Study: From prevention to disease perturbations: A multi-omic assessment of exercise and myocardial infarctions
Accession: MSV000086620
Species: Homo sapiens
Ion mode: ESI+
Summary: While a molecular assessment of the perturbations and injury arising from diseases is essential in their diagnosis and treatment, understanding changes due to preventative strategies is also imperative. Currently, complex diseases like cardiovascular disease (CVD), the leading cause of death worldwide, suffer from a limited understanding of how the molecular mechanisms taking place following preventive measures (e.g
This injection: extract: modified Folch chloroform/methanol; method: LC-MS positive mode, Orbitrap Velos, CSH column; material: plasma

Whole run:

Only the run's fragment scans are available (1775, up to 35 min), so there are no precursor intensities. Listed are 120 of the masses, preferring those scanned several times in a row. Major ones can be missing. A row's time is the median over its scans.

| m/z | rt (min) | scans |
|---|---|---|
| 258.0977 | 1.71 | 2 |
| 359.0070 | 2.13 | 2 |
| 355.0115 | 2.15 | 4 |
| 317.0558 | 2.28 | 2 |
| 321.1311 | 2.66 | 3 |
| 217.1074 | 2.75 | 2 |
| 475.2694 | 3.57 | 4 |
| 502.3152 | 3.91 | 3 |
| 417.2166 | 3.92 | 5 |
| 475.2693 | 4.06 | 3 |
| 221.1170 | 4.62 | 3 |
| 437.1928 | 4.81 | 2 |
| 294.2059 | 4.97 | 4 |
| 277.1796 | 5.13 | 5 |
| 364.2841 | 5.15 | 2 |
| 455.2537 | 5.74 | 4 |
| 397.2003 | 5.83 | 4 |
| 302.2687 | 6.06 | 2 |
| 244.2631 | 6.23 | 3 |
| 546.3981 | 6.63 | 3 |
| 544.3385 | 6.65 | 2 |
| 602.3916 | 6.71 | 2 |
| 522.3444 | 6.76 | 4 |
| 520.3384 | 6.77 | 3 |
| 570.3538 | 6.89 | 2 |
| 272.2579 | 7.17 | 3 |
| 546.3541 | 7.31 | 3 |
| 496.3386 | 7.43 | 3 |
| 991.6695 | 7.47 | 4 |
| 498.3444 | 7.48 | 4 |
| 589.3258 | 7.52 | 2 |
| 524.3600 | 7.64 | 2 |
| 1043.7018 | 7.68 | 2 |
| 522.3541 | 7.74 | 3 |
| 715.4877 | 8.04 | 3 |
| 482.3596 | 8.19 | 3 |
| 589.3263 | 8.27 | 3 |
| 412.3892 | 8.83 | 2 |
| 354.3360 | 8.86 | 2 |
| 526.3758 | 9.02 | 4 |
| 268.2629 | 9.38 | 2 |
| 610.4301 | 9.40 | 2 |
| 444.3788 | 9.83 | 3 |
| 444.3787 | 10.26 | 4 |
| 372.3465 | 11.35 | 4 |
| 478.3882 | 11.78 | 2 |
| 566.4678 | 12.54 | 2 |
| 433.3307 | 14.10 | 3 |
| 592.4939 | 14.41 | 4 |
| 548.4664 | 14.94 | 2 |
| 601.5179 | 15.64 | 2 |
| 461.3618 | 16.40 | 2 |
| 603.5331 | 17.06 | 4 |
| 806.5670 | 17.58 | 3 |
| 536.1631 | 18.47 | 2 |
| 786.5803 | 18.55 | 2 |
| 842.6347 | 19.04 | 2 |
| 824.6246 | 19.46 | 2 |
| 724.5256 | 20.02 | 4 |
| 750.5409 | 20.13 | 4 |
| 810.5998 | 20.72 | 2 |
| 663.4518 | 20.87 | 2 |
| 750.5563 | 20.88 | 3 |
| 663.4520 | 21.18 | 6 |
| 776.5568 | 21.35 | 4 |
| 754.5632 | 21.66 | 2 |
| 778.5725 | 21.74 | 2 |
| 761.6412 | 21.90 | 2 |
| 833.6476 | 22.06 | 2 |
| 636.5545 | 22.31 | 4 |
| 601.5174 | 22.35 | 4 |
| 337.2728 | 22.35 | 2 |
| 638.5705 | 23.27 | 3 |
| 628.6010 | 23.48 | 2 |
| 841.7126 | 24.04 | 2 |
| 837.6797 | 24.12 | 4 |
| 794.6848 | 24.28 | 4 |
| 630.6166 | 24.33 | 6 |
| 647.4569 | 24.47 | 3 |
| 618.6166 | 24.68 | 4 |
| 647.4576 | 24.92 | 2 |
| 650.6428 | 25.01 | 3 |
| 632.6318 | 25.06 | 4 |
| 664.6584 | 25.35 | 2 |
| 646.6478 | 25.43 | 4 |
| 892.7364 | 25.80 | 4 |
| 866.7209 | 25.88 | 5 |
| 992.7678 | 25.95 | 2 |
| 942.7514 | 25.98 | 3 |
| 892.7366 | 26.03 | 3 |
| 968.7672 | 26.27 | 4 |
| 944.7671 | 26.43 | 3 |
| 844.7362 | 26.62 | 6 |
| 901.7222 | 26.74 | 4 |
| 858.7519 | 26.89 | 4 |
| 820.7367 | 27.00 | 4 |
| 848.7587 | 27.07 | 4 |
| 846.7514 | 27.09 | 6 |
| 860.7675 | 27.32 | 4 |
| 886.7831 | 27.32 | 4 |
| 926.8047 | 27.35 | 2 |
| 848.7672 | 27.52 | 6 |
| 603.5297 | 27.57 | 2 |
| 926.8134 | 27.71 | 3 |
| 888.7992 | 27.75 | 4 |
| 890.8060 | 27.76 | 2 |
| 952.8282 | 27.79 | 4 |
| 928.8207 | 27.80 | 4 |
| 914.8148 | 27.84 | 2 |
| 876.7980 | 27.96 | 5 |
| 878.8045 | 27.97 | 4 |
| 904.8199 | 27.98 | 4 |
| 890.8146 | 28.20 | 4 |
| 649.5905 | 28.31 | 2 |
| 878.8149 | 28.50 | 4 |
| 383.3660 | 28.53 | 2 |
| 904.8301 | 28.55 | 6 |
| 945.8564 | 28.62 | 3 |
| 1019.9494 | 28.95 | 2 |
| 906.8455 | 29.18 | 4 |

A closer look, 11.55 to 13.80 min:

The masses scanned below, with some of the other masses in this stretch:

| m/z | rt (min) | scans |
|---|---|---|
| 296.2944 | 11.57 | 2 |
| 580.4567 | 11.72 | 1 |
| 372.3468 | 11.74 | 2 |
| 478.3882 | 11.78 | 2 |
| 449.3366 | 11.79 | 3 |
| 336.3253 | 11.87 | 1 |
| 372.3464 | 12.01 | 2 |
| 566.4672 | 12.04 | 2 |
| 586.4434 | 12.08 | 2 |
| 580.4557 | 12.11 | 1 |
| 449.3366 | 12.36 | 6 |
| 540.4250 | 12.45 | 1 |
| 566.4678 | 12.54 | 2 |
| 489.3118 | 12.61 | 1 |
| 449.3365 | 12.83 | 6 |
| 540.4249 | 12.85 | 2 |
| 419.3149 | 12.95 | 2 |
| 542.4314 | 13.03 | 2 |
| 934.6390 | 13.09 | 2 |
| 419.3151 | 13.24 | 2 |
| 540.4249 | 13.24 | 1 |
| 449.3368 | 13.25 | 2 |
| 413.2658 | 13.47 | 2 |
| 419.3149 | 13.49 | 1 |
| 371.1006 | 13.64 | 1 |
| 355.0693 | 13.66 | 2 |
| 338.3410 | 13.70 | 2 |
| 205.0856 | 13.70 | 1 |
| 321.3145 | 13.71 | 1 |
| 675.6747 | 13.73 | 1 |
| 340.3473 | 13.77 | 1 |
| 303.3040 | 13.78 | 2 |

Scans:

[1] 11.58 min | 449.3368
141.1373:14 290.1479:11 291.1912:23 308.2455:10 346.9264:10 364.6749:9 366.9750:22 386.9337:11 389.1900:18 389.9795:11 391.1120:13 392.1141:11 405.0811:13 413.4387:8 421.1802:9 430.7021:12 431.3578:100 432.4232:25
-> Tentative composition C26H45N2O4+. This scan alone may not settle the call. Some main peaks are unassigned, so the spectrum may be mixed.

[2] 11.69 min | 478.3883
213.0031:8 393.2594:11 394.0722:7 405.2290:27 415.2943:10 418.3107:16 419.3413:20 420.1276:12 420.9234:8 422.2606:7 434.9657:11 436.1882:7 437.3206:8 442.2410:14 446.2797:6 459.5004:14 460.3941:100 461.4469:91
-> Tentative composition C29H52NO4+. This scan alone may not settle the call. Some main peaks are unassigned, so the spectrum may be mixed.

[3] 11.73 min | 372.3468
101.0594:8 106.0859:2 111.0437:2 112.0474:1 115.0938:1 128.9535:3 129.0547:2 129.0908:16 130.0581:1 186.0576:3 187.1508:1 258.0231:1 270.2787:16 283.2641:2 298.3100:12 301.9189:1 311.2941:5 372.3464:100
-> Tentative composition C22H46NO3+. This scan alone may not settle the call.
Annotated peaks: 101.0594 C5H9O2+; 106.0859 C4H12NO2+; 111.0437 C6H7O2+; 129.0547 C6H9O3+; 129.0908 C7H13O2+; 270.2787 C17H36NO+; 298.3100 C19H40NO+; 311.2941 C20H39O2+; 372.3464 precursor

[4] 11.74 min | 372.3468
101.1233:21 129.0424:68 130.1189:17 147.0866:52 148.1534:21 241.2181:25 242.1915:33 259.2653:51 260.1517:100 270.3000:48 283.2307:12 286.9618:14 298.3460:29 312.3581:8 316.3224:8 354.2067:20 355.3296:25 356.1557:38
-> Tentative composition C22H46NO3+. This scan alone may not settle the call. Some main peaks are unassigned, so the spectrum may be mixed.

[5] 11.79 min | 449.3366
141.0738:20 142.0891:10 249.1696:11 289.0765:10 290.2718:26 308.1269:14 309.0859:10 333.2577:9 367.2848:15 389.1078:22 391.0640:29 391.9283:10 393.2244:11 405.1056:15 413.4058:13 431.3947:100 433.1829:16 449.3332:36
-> Tentative composition C26H45N2O4+. This scan alone may not settle the call. Some main peaks are unassigned, so the spectrum may be mixed.

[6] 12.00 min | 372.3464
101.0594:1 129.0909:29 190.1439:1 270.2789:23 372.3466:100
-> Tentative composition C22H46NO3+. This scan alone may not settle the call.
Annotated peaks: 129.0909 C7H13O2+; 270.2789 C17H36NO+; 372.3466 precursor

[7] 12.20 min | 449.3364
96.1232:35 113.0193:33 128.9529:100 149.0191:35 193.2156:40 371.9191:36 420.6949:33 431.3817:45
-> Tentative composition C26H45N2O4+. This scan alone may not settle the call.

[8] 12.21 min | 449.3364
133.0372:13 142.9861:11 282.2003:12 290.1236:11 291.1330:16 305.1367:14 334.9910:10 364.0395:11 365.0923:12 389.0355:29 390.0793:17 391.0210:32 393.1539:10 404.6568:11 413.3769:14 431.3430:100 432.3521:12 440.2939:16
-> Tentative composition C26H45N2O4+. This scan alone may not settle the call. Some main peaks are unassigned, so the spectrum may be mixed.

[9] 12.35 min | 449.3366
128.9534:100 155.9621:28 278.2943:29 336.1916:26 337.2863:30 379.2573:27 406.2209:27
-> Tentative composition C26H45N2O4+. This scan alone may not settle the call.

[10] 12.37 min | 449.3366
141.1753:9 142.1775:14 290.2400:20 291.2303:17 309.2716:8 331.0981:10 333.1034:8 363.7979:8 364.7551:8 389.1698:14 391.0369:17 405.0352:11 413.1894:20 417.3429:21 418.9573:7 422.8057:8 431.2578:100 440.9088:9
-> Tentative composition C26H45N2O4+. This scan alone may not settle the call. Some main peaks are unassigned, so the spectrum may be mixed.

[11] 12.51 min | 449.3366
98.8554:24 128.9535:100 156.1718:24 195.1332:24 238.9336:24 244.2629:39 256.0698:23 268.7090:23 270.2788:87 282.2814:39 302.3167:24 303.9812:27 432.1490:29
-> Tentative composition C26H45N2O4+. This scan alone may not settle the call.

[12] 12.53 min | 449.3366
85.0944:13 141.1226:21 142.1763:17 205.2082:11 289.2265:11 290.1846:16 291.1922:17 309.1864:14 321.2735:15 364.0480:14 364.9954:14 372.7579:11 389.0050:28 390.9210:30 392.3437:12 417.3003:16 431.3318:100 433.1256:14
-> Tentative composition C26H45N2O4+.

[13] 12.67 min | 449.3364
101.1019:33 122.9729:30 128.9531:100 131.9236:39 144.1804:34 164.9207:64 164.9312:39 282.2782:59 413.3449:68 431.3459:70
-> Tentative composition C26H45N2O4+. This scan alone may not settle the call.

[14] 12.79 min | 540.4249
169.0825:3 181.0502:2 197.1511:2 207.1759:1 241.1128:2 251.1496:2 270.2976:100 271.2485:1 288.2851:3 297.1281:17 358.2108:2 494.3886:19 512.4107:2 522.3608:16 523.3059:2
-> Composition C31H58NO6+; not identified further. This scan alone may not settle the call.

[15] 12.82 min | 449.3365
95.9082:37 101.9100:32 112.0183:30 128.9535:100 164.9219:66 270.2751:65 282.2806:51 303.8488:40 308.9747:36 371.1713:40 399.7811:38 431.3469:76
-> Composition C26H45N2O4+; not identified further. This scan alone may not settle the call.

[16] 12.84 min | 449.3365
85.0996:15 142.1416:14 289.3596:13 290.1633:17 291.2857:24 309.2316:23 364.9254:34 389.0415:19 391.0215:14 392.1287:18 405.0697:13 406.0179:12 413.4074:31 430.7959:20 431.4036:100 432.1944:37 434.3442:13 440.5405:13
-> Tentative composition C26H45N2O4+. This scan alone may not settle the call. Some main peaks are unassigned, so the spectrum may be mixed.

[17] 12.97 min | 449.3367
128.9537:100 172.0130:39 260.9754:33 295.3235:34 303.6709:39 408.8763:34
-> Composition C26H45N2O4+; not identified further. This scan alone may not settle the call.

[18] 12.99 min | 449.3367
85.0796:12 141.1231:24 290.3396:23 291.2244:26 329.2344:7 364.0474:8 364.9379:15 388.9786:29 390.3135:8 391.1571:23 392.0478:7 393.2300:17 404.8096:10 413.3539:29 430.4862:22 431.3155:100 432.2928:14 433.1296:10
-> Tentative composition C26H45N2O4+. This scan alone may not settle the call. Some main peaks are unassigned, so the spectrum may be mixed.

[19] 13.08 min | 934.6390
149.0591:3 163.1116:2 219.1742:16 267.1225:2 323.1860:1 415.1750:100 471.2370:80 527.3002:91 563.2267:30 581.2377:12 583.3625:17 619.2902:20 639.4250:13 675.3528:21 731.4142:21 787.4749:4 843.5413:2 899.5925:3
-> Tentatively CC(C)(C)c1cc(CCC(=O)OCC(CO)(COC(=O)CCc2cc(C(C)(C)C)c(O)c(C(C)(C)C)c2)COC(=O)CCc2cc(C(C)(C)C)c(O)c(C(C)(C)C)c2)cc(C(C)(C)C)c1O (C56H84O10, [M+NH4]+).
Annotated peaks: 219.1742 C15H23O+; 415.1750 C23H27O7+; 471.2370 C27H35O7+; 527.3002 C31H43O7+; 581.2377 C32H37O10+; 583.3625 C35H51O7+; 639.4250 C39H59O7+
Structure candidates for C56H84O10 [M+NH4]+, most likely first: CC(C)(C)c1cc(CCC(=O)OCC(CO)(COC(=O)CCc2cc(C(C)(C)C)c(O)c(C(C)(C)C)c2)COC(=O)CCc2cc(C(C)(C)C)c(O)c(C(C)(C)C)c2)cc(C(C)(C)C)c1O, p=70%; not listed, p=30%

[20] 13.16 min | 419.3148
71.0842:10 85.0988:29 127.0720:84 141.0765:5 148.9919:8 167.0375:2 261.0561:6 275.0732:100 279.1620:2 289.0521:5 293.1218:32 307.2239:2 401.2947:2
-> Tentative composition C26H43O4+. This scan alone may not settle the call. Some main peaks are unassigned, so the spectrum may be mixed.

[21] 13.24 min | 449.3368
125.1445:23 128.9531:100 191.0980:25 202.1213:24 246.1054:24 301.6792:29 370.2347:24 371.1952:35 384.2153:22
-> Tentative composition C26H45N2O4+. This scan alone may not settle the call.

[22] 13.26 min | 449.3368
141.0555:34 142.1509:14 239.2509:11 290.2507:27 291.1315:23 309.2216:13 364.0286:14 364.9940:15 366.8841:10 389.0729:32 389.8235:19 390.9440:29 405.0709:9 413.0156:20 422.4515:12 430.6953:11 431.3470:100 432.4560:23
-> Tentative composition C26H45N2O4+. This scan alone may not settle the call. Some main peaks are unassigned, so the spectrum may be mixed.

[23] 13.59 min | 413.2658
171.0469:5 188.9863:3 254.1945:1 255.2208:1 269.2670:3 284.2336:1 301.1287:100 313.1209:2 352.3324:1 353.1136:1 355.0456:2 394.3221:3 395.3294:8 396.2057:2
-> Tentative composition C24H38NaO4+. This scan alone may not settle the call.

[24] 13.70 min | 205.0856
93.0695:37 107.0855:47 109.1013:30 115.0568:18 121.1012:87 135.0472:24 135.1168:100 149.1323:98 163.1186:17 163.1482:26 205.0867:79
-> Composition C12H13O3+; not identified further.

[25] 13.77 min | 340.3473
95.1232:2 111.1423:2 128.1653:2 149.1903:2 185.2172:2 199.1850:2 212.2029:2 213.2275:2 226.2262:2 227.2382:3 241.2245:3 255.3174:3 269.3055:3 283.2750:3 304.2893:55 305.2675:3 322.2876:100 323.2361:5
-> Tentative composition C22H44NO+. What was isolated is the M+2 isotope of that ion.

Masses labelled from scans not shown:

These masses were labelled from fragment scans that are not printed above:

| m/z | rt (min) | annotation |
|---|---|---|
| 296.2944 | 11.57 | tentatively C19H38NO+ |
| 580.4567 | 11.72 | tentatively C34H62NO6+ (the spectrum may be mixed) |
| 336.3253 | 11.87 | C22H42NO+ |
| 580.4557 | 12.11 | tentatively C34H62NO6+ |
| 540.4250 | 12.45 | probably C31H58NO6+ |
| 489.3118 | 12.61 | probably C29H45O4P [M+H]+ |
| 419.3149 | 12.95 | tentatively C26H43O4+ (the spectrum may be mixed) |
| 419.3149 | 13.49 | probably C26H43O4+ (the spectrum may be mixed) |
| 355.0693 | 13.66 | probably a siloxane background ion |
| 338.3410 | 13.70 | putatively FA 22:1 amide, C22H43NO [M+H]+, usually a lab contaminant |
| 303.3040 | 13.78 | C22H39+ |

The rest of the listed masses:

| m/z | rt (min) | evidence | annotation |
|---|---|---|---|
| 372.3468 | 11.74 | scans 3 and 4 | tentatively C22H46NO3+ |
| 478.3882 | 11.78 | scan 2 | tentatively C29H52NO4+ (the spectrum may be mixed) |
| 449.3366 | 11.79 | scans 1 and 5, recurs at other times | tentatively C26H45N2O4+ (the spectrum may be mixed) (perhaps background, or a peak's tail) |
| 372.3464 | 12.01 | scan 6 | tentatively C22H46NO3+ |
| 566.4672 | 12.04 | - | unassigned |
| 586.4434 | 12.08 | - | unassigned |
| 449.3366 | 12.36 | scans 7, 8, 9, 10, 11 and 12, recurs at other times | tentatively C26H45N2O4+ (perhaps background, or a peak's tail) |
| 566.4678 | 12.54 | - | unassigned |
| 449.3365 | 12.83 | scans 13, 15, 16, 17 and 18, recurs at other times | tentatively C26H45N2O4+ (perhaps background, or a peak's tail) |
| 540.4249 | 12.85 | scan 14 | probably C31H58NO6+ |
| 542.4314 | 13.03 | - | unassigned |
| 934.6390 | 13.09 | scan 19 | tentatively CC(C)(C)c1cc(CCC(=O)OCC(CO)(COC(=O)CCc2cc(C(C)(C)C)c(O)c(C(C)(C)C)c2)COC(=O)CCc2cc(C(C)(C)C)c(O)c(C(C)(C)C)c2)cc(C(C)(C)C)c1O, C56H84O10 [M+NH4]+, usually a lab contaminant |
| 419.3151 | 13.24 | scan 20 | tentatively C26H43O4+ (the spectrum may be mixed) |
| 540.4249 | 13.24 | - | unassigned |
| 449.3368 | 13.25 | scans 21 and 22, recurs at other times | tentatively C26H45N2O4+ (perhaps background, or a peak's tail) |
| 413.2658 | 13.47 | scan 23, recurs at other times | tentatively C24H38NaO4+ (perhaps background, or a peak's tail) |
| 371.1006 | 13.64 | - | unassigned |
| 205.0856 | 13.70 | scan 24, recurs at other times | probably C12H13O3+ (perhaps background, or a peak's tail) |
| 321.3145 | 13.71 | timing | probably [M+H-NH3]+ of the molecule that gives 338.3410 (putatively FA 22:1 amide), usually a lab contaminant |
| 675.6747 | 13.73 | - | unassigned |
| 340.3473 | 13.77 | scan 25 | perhaps an isotope peak of C22H44NO+ |

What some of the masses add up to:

- At 13.70 min, 2 masses probably come from one molecule, putatively FA 22:1 amide (C22H43NO), usually a lab contaminant: 338.3410 [M+H]+ and 321.3145 [M+H-NH3]+.